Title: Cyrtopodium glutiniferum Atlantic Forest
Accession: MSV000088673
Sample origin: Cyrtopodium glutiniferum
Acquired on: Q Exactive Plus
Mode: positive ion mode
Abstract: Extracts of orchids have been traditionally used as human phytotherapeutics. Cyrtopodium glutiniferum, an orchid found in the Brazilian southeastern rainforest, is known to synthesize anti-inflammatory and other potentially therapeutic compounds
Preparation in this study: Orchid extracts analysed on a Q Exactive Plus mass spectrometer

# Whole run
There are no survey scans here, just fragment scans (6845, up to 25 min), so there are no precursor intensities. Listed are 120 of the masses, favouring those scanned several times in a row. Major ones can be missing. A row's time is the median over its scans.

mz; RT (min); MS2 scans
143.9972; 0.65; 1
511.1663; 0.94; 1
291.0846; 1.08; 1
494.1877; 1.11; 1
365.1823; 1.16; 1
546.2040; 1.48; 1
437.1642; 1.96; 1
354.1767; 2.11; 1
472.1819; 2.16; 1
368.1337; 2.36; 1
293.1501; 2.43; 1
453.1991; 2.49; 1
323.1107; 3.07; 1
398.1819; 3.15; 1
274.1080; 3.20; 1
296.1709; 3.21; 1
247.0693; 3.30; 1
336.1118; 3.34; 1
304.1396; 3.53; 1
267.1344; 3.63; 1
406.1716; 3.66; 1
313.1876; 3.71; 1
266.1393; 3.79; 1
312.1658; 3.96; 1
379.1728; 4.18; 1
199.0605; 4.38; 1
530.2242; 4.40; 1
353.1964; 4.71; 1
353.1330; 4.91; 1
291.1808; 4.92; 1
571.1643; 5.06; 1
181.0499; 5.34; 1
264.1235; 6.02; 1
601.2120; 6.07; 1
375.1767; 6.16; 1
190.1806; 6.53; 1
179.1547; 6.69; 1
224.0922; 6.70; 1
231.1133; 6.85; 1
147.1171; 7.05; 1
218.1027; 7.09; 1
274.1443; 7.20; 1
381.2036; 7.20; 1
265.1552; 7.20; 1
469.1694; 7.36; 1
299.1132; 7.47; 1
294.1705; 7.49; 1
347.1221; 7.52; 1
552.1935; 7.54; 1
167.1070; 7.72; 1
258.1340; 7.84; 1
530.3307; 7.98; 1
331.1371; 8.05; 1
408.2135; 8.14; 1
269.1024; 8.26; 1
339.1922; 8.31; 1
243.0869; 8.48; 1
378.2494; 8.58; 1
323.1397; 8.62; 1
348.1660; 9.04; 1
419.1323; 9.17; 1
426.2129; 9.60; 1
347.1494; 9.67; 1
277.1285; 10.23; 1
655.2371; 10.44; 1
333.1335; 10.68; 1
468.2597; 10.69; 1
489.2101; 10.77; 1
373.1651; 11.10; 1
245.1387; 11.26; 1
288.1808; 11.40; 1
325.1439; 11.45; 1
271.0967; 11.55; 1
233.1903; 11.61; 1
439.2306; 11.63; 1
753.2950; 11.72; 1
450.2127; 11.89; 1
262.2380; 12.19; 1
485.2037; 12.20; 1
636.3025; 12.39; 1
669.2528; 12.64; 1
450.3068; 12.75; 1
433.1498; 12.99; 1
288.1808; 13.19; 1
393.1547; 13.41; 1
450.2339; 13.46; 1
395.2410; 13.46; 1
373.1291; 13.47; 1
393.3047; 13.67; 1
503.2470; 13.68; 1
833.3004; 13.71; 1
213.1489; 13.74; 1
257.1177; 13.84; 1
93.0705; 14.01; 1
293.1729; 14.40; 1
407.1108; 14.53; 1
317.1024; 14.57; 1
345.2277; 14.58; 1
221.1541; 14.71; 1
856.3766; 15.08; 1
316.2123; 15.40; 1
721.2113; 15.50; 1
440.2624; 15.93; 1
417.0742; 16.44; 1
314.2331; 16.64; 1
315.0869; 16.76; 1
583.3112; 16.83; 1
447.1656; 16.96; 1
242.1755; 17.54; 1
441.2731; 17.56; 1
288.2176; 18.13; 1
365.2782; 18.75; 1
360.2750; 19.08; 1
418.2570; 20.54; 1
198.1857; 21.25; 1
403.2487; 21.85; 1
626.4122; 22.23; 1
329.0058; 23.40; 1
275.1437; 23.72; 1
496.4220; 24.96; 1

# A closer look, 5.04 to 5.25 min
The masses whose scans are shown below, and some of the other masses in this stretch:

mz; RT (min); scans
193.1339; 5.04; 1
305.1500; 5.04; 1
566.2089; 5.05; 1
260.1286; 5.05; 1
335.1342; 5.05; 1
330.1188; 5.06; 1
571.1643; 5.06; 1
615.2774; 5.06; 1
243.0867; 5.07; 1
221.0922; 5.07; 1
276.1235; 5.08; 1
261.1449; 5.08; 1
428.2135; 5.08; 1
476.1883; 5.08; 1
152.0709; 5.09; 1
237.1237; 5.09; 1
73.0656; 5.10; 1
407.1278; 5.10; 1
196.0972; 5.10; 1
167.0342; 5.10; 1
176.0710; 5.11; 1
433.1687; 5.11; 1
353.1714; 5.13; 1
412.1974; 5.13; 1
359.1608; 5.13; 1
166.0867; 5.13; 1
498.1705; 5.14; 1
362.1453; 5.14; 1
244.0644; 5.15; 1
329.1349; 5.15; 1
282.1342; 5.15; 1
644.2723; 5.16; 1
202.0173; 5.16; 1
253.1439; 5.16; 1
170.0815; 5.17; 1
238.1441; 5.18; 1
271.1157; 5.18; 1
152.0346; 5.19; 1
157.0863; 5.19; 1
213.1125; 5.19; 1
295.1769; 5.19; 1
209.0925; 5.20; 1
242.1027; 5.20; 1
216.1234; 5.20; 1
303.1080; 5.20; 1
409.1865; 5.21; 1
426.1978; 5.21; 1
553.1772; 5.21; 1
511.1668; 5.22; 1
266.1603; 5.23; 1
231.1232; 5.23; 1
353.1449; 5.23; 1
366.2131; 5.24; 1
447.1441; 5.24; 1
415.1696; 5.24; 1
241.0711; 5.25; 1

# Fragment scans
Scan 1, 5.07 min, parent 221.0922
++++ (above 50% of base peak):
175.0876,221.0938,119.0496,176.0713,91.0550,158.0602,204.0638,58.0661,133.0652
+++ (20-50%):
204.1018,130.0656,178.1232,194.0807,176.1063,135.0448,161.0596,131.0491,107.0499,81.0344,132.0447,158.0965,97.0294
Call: Ion formula C11H13N2O3+; adduct and structure open. (p = 0.91).
Assigned peaks: 221.0938: precursor; 176.0713: C10H10NO2+ (loss of CH3NO); 175.0876: C10H11N2O+ (loss of CH2O2); 161.0596: C10H9O2+ (loss of CH4N2O); 158.0602: C10H8NO+ (loss of CH5NO2); 135.0448: C8H7O2+ (loss of C3H6N2O); 133.0652: C9H9O+ (loss of C2H4N2O2); 132.0447: C8H6NO+ (loss of C3H7NO2); 131.0491: C9H7O+ (loss of C2H6N2O2); 130.0656: C9H8N+ (loss of C2H5NO3); 119.0496: C8H7O+ (loss of C3H6N2O2); 107.0499: C7H7O+ (loss of C4H6N2O2); 97.0294: C5H5O2+ (loss of C6H8N2O); 91.0550: C7H7+ (loss of C4H6N2O3); 81.0344: C5H5O+ (loss of C6H8N2O2); 58.0661: C3H8N+ (loss of C8H5NO3)

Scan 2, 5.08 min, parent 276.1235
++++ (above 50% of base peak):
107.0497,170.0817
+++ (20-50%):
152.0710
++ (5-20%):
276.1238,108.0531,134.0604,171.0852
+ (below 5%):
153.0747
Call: Likely formula C15H17NO4 ([M+H]+, ion C15H18NO4+). (p = 0.94).
Assigned peaks: 276.1238: precursor; 170.0817: C8H12NO3+ (loss of C7H6O); 152.0710: C8H10NO2+ (loss of C7H8O2); 134.0604: C8H8NO+ (loss of C7H10O3); 107.0497: C7H7O+ (loss of C8H11NO3)

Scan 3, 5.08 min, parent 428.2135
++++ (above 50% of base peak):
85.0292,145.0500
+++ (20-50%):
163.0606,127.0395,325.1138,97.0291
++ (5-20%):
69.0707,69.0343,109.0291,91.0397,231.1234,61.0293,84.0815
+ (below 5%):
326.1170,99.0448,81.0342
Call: Likely formula C17H30O11 ([M+NH4]+, ion C17H34NO11+). (p = 0.98).
Assigned peaks: 325.1138: C12H21O10+ (loss of C5H13NO); 231.1234: C11H19O5+ (loss of C6H15NO6); 163.0606: C6H11O5+; 145.0500: C6H9O4+; 127.0395: C6H7O3+; 109.0291: C6H5O2+; 99.0448: C5H7O2+; 97.0291: C5H5O2+; 91.0397: C3H7O3+; 85.0292: C4H5O2+; 81.0342: C5H5O+; 69.0707: C5H9+; 69.0343: C4H5O+; 61.0293: C2H5O2+
Possible structures for C17H30O11 [M+NH4]+ (probability): CC(C)=CCOC1OC(COC2OC(CO)C(O)C(O)C2O)C(O)C(O)C1O (0.35); Lentztrehalose B, CC(C)=CCOC1C(CO)OC(OC2OC(CO)C(O)C(O)C2O)C(O)C1O (0.03); other (0.62)

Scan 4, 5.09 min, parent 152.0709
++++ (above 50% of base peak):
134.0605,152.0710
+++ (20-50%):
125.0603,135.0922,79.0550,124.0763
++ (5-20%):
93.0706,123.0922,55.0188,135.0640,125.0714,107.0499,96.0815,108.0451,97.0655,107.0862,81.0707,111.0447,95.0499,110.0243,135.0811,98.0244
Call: Ion formula C8H10NO2+; adduct and structure open. A better scan would help confirm this. (p = 0.98).
Assigned peaks: 152.0710: precursor; 134.0605: C8H8NO+ (loss of H2O); 125.0603: C7H9O2+ (loss of HCN); 124.0763: C7H10NO+ (loss of CO); 111.0447: C6H7O2+ (loss of C2H3N); 110.0243: C5H4NO2+ (loss of C3H6); 108.0451: C6H6NO+ (loss of C2H4O); 107.0499: C7H7O+ (loss of CH3NO); 98.0244: C4H4NO2+ (loss of C4H6); 97.0655: C6H9O+ (loss of C2HNO); 96.0815: C6H10N+ (loss of C2O2); 95.0499: C6H7O+ (loss of C2H3NO); 93.0706: C7H9+ (loss of CHNO2); 81.0707: C6H9+ (loss of C2HNO2); 79.0550: C6H7+ (loss of C2H3NO2); 55.0188: C3H3O+ (loss of C5H7NO)

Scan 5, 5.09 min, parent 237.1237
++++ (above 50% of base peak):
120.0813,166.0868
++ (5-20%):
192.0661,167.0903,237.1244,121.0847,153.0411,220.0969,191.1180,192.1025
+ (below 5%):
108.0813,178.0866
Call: Ion formula C12H17N2O3+; adduct and structure open. (p = 1.00).
Assigned peaks: 237.1244: precursor; 192.1025: C11H14NO2+ (loss of CH3NO); 192.0661: C10H10NO3+ (loss of C2H7N); 191.1180: C11H15N2O+ (loss of CH2O2); 178.0866: C10H12NO2+ (loss of C2H5NO); 166.0868: C9H12NO2+ (loss of C3H5NO); 120.0813: C8H10N+ (loss of C4H7NO3); 108.0813: C7H10N+ (loss of C5H7NO3)
Possible structures for C12H16N2O3 [M+H]+ (probability): Ala-phe, CC(N)C(=O)NC(Cc1ccccc1)C(=O)O (0.29); 2-(ethylcarbamoylamino)-3-phenylpropanoic acid, CCNC(=O)NC(Cc1ccccc1)C(=O)O (0.08); beta-Ala-Phe, NCCC(=O)NC(Cc1ccccc1)C(=O)O (0.03); other (0.60)

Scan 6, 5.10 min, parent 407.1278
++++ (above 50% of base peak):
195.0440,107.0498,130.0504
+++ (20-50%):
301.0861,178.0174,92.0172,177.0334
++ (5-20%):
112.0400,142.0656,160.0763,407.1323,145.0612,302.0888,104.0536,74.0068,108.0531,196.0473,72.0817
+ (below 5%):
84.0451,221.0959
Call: Likely formula C19H22N2O6S ([M+H]+, ion C19H23N2O6S+). (p = 0.94).
Assigned peaks: 407.1323: precursor; 301.0861: C12H17N2O5S+ (loss of C7H6O); 221.0959: C8H17N2O3S+ (loss of C11H6O3); 195.0440: C5H11N2O4S+; 178.0174: C5H8NO4S+; 177.0334: C5H9N2O3S+; 160.0763: C10H10NO+; 145.0612: C5H9N2O3+; 142.0656: C10H8N+; 130.0504: C5H8NO3+; 112.0400: C5H6NO2+; 107.0498: C7H7O+; 104.0536: C4H10NS+; 92.0172: C2H6NOS+; 84.0451: C4H6NO+; 74.0068: C2H4NS+; 72.0817: C4H10N+

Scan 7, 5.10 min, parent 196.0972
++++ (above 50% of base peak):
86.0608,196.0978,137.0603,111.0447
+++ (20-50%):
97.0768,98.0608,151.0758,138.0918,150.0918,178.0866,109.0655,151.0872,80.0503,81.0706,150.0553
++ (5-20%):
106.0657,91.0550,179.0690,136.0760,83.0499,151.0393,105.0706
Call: Ion formula C10H14NO3+; adduct and structure open. (p = 1.00).
Assigned peaks: 196.0978: precursor; 178.0866: C10H12NO2+ (loss of H2O); 151.0758: C9H11O2+ (loss of CH3NO); 151.0393: C8H7O3+ (loss of C2H7N); 150.0918: C9H12NO+ (loss of CH2O2); 150.0553: C8H8NO2+ (loss of C2H6O); 138.0918: C8H12NO+ (loss of C2H2O2); 137.0603: C8H9O2+ (loss of C2H5NO); 136.0760: C8H10NO+ (loss of C2H4O2); 111.0447: C6H7O2+ (loss of C4H7NO); 109.0655: C7H9O+ (loss of C3H5NO2); 106.0657: C7H8N+ (loss of C3H6O3); 105.0706: C8H9+ (loss of C2H5NO3); 98.0608: C5H8NO+ (loss of C5H6O2); 91.0550: C7H7+ (loss of C3H7NO3); 86.0608: C4H8NO+ (loss of C6H6O2); 83.0499: C5H7O+ (loss of C5H7NO2); 81.0706: C6H9+ (loss of C4H5NO3); 80.0503: C5H6N+ (loss of C5H8O3)

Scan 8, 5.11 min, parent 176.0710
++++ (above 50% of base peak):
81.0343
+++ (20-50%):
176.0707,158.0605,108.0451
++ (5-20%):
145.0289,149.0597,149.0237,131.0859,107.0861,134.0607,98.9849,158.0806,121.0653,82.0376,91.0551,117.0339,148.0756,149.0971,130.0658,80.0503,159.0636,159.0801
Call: Likely formula C10H9NO2 ([M+H]+, ion C10H10NO2+). (p = 0.88).
Assigned peaks: 176.0707: precursor; 158.0605: C10H8NO+ (loss of H2O); 149.0597: C9H9O2+ (loss of HCN); 148.0756: C9H10NO+ (loss of CO); 145.0289: C9H5O2+ (loss of CH5N); 134.0607: C8H8NO+ (loss of C2H2O); 130.0658: C9H8N+ (loss of CH2O2); 121.0653: C8H9O+ (loss of C2HNO); 117.0339: C8H5O+ (loss of C2H5NO); 108.0451: C6H6NO+ (loss of C4H4O); 91.0551: C7H7+ (loss of C3H3NO2); 81.0343: C5H5O+ (loss of C5H5NO); 80.0503: C5H6N+ (loss of C5H4O2)
Possible structures for C10H9NO2 [M+H]+ (probability): O=Cc1cccn1Cc1ccco1 (0.13); other (0.87)

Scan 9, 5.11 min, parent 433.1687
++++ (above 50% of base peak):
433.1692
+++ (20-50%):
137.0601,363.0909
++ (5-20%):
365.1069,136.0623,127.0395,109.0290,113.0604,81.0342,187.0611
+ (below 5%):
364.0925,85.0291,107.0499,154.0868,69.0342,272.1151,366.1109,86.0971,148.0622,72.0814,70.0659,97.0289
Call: Appears at about the same time as scan 3, and the two masses fit one molecule, C17H30O11, as [M+NH4]+ there and [M+Na]+ here. So this ion is probably C17H30NaO11+.
Assigned peaks: 433.1692: precursor; 365.1069: C12H22NaO11+ (loss of C5H8); 363.0909: C12H20NaO11+ (loss of C5H10); 187.0611: C8H11O5+; 137.0601: C8H9O2+; 127.0395: C6H7O3+; 113.0604: C6H9O2+; 109.0290: C6H5O2+; 107.0499: C7H7O+; 97.0289: C5H5O2+; 85.0291: C4H5O2+; 81.0342: C5H5O+; 69.0342: C4H5O+
Possible structures for C17H30O11 [M+Na]+ (probability): CC(C)=CCOC1OC(COC2OC(CO)C(O)C(O)C2O)C(O)C(O)C1O (0.12); C=CC(C)(C)OC1OC(COC2OC(CO)C(O)C(O)C2O)C(O)C(O)C1O (in silico) (0.06); other (0.82)

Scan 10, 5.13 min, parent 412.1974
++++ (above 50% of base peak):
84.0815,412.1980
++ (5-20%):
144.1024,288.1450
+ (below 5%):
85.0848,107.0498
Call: Ion formula probably C20H30NO8+. (p = 0.85).
Assigned peaks: 412.1980: precursor; 288.1450: C13H22NO6+ (loss of C7H8O2); 144.1024: C7H14NO2+; 107.0498: C7H7O+; 84.0815: C5H10N+

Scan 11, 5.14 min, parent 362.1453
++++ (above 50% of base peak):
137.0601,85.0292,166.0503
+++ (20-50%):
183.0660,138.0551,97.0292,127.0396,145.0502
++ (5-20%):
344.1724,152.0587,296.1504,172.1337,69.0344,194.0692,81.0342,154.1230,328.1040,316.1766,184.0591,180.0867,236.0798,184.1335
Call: Ion formula C15H24NO9+; adduct and structure open. (p = 1.00).
Assigned peaks: 328.1040: C14H18NO8+; 184.1335: C10H18NO2+ (loss of C5H6O7); 183.0660: C9H11O4+ (loss of C6H13NO5); 180.0867: C6H14NO5+ (loss of C9H10O4); 172.1337: C9H18NO2+ (loss of C6H6O7); 166.0503: C8H8NO3+ (loss of C7H16O6); 154.1230: C9H16NO+; 145.0502: C6H9O4+; 137.0601: C8H9O2+; 127.0396: C6H7O3+; 97.0292: C5H5O2+; 85.0292: C4H5O2+; 81.0342: C5H5O+; 69.0344: C4H5O+

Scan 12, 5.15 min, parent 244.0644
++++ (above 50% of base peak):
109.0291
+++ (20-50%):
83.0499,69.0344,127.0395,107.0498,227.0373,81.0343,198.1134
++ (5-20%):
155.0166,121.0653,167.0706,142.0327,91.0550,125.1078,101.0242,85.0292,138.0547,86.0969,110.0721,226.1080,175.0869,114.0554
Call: Ion formula C10H14NO4S+; adduct and structure open. (p = 0.95).
Assigned peaks: 167.0706: C9H11O3+ (loss of CH3NOS); 155.0166: C7H7O2S+ (loss of C3H7NO2); 142.0327: C6H8NOS+ (loss of C4H6O3); 138.0547: C7H8NO2+ (loss of C3H6O2S); 127.0395: C6H7O3+ (loss of C4H7NOS); 121.0653: C8H9O+ (loss of C2H5NO3S); 114.0554: C5H8NO2+ (loss of C5H6O2S); 109.0291: C6H5O2+ (loss of C4H9NO2S); 107.0498: C7H7O+ (loss of C3H7NO3S); 101.0242: C4H5O3+ (loss of C6H9NOS); 91.0550: C7H7+ (loss of C3H7NO4S); 85.0292: C4H5O2+ (loss of C6H9NO2S); 83.0499: C5H7O+ (loss of C5H7NO3S); 81.0343: C5H5O+ (loss of C5H9NO3S); 69.0344: C4H5O+ (loss of C6H9NO3S)

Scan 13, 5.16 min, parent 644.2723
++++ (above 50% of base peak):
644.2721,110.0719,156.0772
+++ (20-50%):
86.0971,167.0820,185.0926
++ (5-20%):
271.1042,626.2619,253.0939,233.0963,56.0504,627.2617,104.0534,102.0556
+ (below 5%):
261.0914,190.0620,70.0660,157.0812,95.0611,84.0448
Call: Likely formula C26H41N7O10S ([M+H]+, ion C26H42N7O10S+). (p = 0.99).
Assigned peaks: 644.2721: precursor; 626.2619: C26H40N7O9S+ (loss of H2O); 233.0963: C9H17N2O3S+; 190.0620: C9H8N3O2+; 185.0926: C8H13N2O3+; 167.0820: C8H11N2O2+; 156.0772: C6H10N3O2+; 110.0719: C5H8N3+; 104.0534: C4H10NS+; 102.0556: C4H8NO2+; 95.0611: C5H7N2+; 86.0971: C5H12N+; 84.0448: C4H6NO+; 70.0660: C4H8N+; 56.0504: C3H6N+

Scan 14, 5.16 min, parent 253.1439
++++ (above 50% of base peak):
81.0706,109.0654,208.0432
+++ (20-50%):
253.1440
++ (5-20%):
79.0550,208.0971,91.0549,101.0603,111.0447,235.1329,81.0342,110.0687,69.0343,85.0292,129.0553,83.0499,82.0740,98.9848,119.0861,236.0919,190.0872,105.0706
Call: Ion formula C14H21O4+; adduct and structure open. (p = 1.00).
Assigned peaks: 253.1440: precursor; 129.0553: C6H9O3+ (loss of C8H12O); 119.0861: C9H11+ (loss of C5H10O4); 111.0447: C6H7O2+ (loss of C8H14O2); 109.0654: C7H9O+ (loss of C7H12O3); 105.0706: C8H9+ (loss of C6H12O4); 101.0603: C5H9O2+ (loss of C9H12O2); 91.0549: C7H7+ (loss of C7H14O4); 85.0292: C4H5O2+ (loss of C10H16O2); 83.0499: C5H7O+ (loss of C9H14O3); 81.0706: C6H9+ (loss of C8H12O4); 81.0342: C5H5O+ (loss of C9H16O3); 79.0550: C6H7+ (loss of C8H14O4); 69.0343: C4H5O+ (loss of C10H16O3)

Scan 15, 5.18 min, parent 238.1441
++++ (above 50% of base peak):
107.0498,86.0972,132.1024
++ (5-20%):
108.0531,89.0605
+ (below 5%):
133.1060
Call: Likely formula C13H19NO3 ([M+H]+, ion C13H20NO3+). (p = 0.99).
Assigned peaks: 132.1024: C6H14NO2+ (loss of C7H6O); 107.0498: C7H7O+ (loss of C6H13NO2); 86.0972: C5H12N+ (loss of C8H8O3)

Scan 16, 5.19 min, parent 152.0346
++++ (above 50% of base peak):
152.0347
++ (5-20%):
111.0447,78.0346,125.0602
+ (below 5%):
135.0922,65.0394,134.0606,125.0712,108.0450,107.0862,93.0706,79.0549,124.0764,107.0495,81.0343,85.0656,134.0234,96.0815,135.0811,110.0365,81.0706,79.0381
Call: Ion formula probably C7H6NO3+.

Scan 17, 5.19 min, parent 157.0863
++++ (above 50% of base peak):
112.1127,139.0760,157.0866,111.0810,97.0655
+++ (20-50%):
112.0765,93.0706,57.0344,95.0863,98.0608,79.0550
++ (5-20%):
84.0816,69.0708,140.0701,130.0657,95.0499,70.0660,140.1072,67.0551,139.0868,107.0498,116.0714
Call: Mass differences fit H2O to 139.0760, CH2O2 to 111.0810, C2H4O2 to 97.0655, CH2O2 + H2O to 93.0706. Low-mass fragments fit 116.0714 C5H10NO2+, 112.0765 C6H10NO+, 111.0810 C7H11O+, 98.0608 C5H8NO+, 97.0655 C6H9O+, 95.0863 C7H11+, 95.0499 C6H7O+, 93.0706 C7H9+, 84.0816 C5H10N+, 79.0550 C6H7+, 69.0708 C5H9+. Often a marker: 84.0816 (lysine or pipecolate immonium); isomers are possible. No formula scored well. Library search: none.

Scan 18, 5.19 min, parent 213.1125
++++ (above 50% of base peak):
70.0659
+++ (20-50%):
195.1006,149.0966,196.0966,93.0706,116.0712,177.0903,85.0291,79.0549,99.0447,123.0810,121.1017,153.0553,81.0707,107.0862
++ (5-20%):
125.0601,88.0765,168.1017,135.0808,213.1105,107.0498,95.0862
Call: Mass differences fit CH2O2 + H2O to 149.0966, C5H8O4 to 81.0707. Low-mass fragments fit 153.0553 C8H9O3+, 149.0966 C10H13O+, 135.0808 C9H11O+, 125.0601 C7H9O2+, 123.0810 C8H11O+, 121.1017 C9H13+, 107.0862 C8H11+, 107.0498 C7H7O+, 99.0447 C5H7O2+, 95.0862 C7H11+, 93.0706 C7H9+, 88.0765 C4H10NO+, 85.0291 C4H5O2+, 81.0707 C6H9+, 79.0549 C6H7+, 70.0659 C4H8N+. Often a marker: 70.0659 (proline immonium); isomers are possible. No formula scored well. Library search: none.

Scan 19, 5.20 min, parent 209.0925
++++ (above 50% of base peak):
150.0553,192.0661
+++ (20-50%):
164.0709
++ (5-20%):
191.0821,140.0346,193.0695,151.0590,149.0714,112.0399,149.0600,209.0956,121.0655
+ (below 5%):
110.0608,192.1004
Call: Ion formula C10H13N2O3+; adduct and structure open. May be an in-source fragment. (p = 0.99).
Assigned peaks: 209.0956: precursor; 192.0661: C10H10NO3+ (loss of NH3); 191.0821: C10H11N2O2+ (loss of H2O); 164.0709: C9H10NO2+ (loss of CH3NO); 150.0553: C8H8NO2+ (loss of C2H5NO); 149.0714: C8H9N2O+ (loss of C2H4O2); 149.0600: C9H9O2+ (loss of CH4N2O); 140.0346: C6H6NO3+ (loss of C4H7N); 121.0655: C8H9O+ (loss of C2H4N2O2); 112.0399: C5H6NO2+ (loss of C5H7NO); 110.0608: C6H8NO+ (loss of C4H5NO2)

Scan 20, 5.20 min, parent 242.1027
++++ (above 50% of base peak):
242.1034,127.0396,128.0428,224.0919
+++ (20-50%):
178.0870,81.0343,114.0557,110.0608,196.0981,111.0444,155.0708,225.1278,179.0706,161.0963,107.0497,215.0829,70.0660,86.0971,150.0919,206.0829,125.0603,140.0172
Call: Likely formula C11H15NO5 ([M+H]+, ion C11H16NO5+). (p = 0.81).
Assigned peaks: 242.1034: precursor; 206.0829: C11H12NO3+ (loss of 2 H2O); 196.0981: C10H14NO3+ (loss of CH2O2); 179.0706: C10H11O3+ (loss of CH5NO2); 178.0870: C10H12NO2+ (loss of CH2O2 + H2O); 155.0708: C8H11O3+ (loss of C3H5NO2); 150.0919: C9H12NO+ (loss of C2H4O4); 127.0396: C6H7O3+ (loss of C5H9NO2); 125.0603: C7H9O2+ (loss of C4H7NO3); 114.0557: C5H8NO2+ (loss of C6H8O3); 111.0444: C6H7O2+ (loss of C5H9NO3); 110.0608: C6H8NO+ (loss of C5H8O4); 107.0497: C7H7O+ (loss of C4H9NO4); 86.0971: C5H12N+ (loss of C6H4O5); 81.0343: C5H5O+ (loss of C6H11NO4); 70.0660: C4H8N+ (loss of C7H8O5)

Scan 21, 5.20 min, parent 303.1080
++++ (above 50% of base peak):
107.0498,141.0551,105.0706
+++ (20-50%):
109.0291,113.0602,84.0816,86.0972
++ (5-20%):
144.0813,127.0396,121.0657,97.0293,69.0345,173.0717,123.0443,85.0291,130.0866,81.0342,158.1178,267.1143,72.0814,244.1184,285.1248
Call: Mass differences fit C6H10O5 to 141.0551, C6H12O6 to 123.0443. Low-mass fragments fit 144.0813 C10H10N+, 141.0551 C7H9O3+, 130.0866 C6H12NO2+, 127.0396 C6H7O3+, 123.0443 C7H7O2+, 121.0657 C8H9O+, 113.0602 C6H9O2+, 109.0291 C6H5O2+, 107.0498 C7H7O+, 105.0706 C8H9+, 97.0293 C5H5O2+, 86.0972 C5H12N+, 85.0291 C4H5O2+, 84.0816 C5H10N+, 81.0342 C5H5O+, 72.0814 C4H10N+. Often a marker: 86.0972 (leucine or isoleucine immonium), 84.0816 (lysine or pipecolate immonium); isomers are possible. No formula scored well. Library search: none.

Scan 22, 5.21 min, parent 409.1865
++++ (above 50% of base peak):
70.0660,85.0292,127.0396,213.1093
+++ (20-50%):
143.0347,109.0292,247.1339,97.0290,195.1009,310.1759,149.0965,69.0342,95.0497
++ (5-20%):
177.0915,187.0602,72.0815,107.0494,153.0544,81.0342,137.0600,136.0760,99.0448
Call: Mass differences fit C6H10O5 to 247.1339. Low-mass fragments fit 149.0965 C10H13O+, 143.0347 C6H7O4+, 136.0760 C8H10NO+, 127.0396 C6H7O3+, 109.0292 C6H5O2+, 107.0494 C7H7O+, 99.0448 C5H7O2+, 97.0290 C5H5O2+, 95.0497 C6H7O+, 85.0292 C4H5O2+, 81.0342 C5H5O+, 72.0815 C4H10N+, 70.0660 C4H8N+, 69.0342 C4H5O+. Often a marker: 136.0760 (tyrosine immonium), 70.0660 (proline immonium); isomers are possible. No formula scored well. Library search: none.

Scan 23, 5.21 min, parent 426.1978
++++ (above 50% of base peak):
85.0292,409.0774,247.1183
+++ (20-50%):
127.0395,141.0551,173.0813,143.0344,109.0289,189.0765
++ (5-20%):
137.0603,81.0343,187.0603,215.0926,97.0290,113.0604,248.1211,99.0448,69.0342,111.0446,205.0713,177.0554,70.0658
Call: Likely formula C17H28O11 ([M+NH4]+, ion C17H32NO11+). (p = 0.89).
Assigned peaks: 247.1183: C11H19O6+ (loss of C6H13NO5); 215.0926: C10H15O5+; 205.0713: C8H13O6+; 189.0765: C8H13O5+; 187.0603: C8H11O5+; 177.0554: C10H9O3+; 173.0813: C8H13O4+; 143.0344: C6H7O4+; 141.0551: C7H9O3+; 137.0603: C8H9O2+; 127.0395: C6H7O3+; 113.0604: C6H9O2+; 111.0446: C6H7O2+; 109.0289: C6H5O2+; 99.0448: C5H7O2+; 97.0290: C5H5O2+; 85.0292: C4H5O2+; 81.0343: C5H5O+; 69.0342: C4H5O+

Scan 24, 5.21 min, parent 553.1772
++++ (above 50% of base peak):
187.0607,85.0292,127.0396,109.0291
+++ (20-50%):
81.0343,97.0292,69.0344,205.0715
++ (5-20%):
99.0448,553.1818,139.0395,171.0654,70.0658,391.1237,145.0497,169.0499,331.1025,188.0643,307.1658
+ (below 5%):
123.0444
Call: Low-mass fragments fit 139.0395 C7H7O3+, 127.0396 C6H7O3+, 109.0291 C6H5O2+, 99.0448 C5H7O2+, 97.0292 C5H5O2+, 85.0292 C4H5O2+, 81.0343 C5H5O+, 70.0658 C4H8N+. No formula scored well. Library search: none.

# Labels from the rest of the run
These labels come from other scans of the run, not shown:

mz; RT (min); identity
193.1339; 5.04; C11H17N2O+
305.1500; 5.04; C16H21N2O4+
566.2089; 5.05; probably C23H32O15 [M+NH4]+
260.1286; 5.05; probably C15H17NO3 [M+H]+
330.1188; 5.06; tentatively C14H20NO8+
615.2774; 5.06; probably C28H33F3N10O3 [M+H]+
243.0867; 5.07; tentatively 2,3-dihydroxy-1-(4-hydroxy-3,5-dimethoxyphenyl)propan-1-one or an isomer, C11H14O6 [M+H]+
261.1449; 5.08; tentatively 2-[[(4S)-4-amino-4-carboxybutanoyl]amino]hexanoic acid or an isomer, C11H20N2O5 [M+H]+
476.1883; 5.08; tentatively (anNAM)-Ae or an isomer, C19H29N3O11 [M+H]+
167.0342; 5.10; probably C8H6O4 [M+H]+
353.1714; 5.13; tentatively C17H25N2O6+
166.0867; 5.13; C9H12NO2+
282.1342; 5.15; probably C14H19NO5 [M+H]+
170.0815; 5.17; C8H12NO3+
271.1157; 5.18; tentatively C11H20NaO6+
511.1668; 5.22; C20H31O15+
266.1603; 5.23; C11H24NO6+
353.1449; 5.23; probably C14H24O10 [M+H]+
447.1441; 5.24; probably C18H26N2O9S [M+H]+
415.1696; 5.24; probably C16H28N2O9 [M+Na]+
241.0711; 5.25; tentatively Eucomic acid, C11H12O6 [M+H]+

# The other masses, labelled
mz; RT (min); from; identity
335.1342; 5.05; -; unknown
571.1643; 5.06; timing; probably [M+Na]+ of the molecule that gives 566.2089 (C23H32O15)
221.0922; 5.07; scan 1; C11H13N2O3+
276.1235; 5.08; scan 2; probably C15H17NO4 [M+H]+
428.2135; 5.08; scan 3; probably C17H30O11 [M+NH4]+
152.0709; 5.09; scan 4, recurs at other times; probably C8H10NO2+ (perhaps background, or a peak's tail)
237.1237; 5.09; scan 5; C12H17N2O3+
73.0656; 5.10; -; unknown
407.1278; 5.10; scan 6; probably C19H22N2O6S [M+H]+
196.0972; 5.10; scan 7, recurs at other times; C10H14NO3+ (perhaps background, or a peak's tail)
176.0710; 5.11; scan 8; probably C10H9NO2 [M+H]+
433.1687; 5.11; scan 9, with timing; probably [M+Na]+ of the molecule that gives 428.2135 (C17H30O11)
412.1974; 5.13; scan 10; tentatively C20H30NO8+
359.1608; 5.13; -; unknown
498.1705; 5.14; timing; probably [M+Na]+ of the molecule that gives 476.1883 (tentatively (anNAM)-Ae or an isomer)
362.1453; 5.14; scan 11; C15H24NO9+
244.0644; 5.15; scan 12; C10H14NO4S+
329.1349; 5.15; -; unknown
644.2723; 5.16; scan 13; probably C26H41N7O10S [M+H]+
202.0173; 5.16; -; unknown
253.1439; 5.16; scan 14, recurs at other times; C14H21O4+ (perhaps background, or a peak's tail)
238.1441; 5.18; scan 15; probably C13H19NO3 [M+H]+
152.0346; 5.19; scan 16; tentatively C7H6NO3+
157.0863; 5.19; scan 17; unknown
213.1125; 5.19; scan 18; unknown
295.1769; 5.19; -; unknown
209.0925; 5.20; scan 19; C10H13N2O3+
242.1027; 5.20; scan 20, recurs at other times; probably C11H15NO5 [M+H]+ (perhaps background, or a peak's tail)
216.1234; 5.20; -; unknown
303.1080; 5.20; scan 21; unknown
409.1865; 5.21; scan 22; unknown
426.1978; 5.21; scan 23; probably C17H28O11 [M+NH4]+
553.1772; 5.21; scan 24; unknown
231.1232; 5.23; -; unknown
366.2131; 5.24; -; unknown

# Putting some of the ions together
- At 5.05 min, 2 masses probably come from one molecule, C23H32O15: 566.2089 [M+NH4]+ and 571.1643 [M+Na]+.
- At 5.08 min, 2 masses probably come from one molecule, C17H30O11: 428.2135 [M+NH4]+ and 433.1687 [M+Na]+.
- At 5.08 min, 2 masses probably come from one molecule, tentatively (anNAM)-Ae or an isomer (C19H29N3O11): 476.1883 [M+H]+ and 498.1705 [M+Na]+.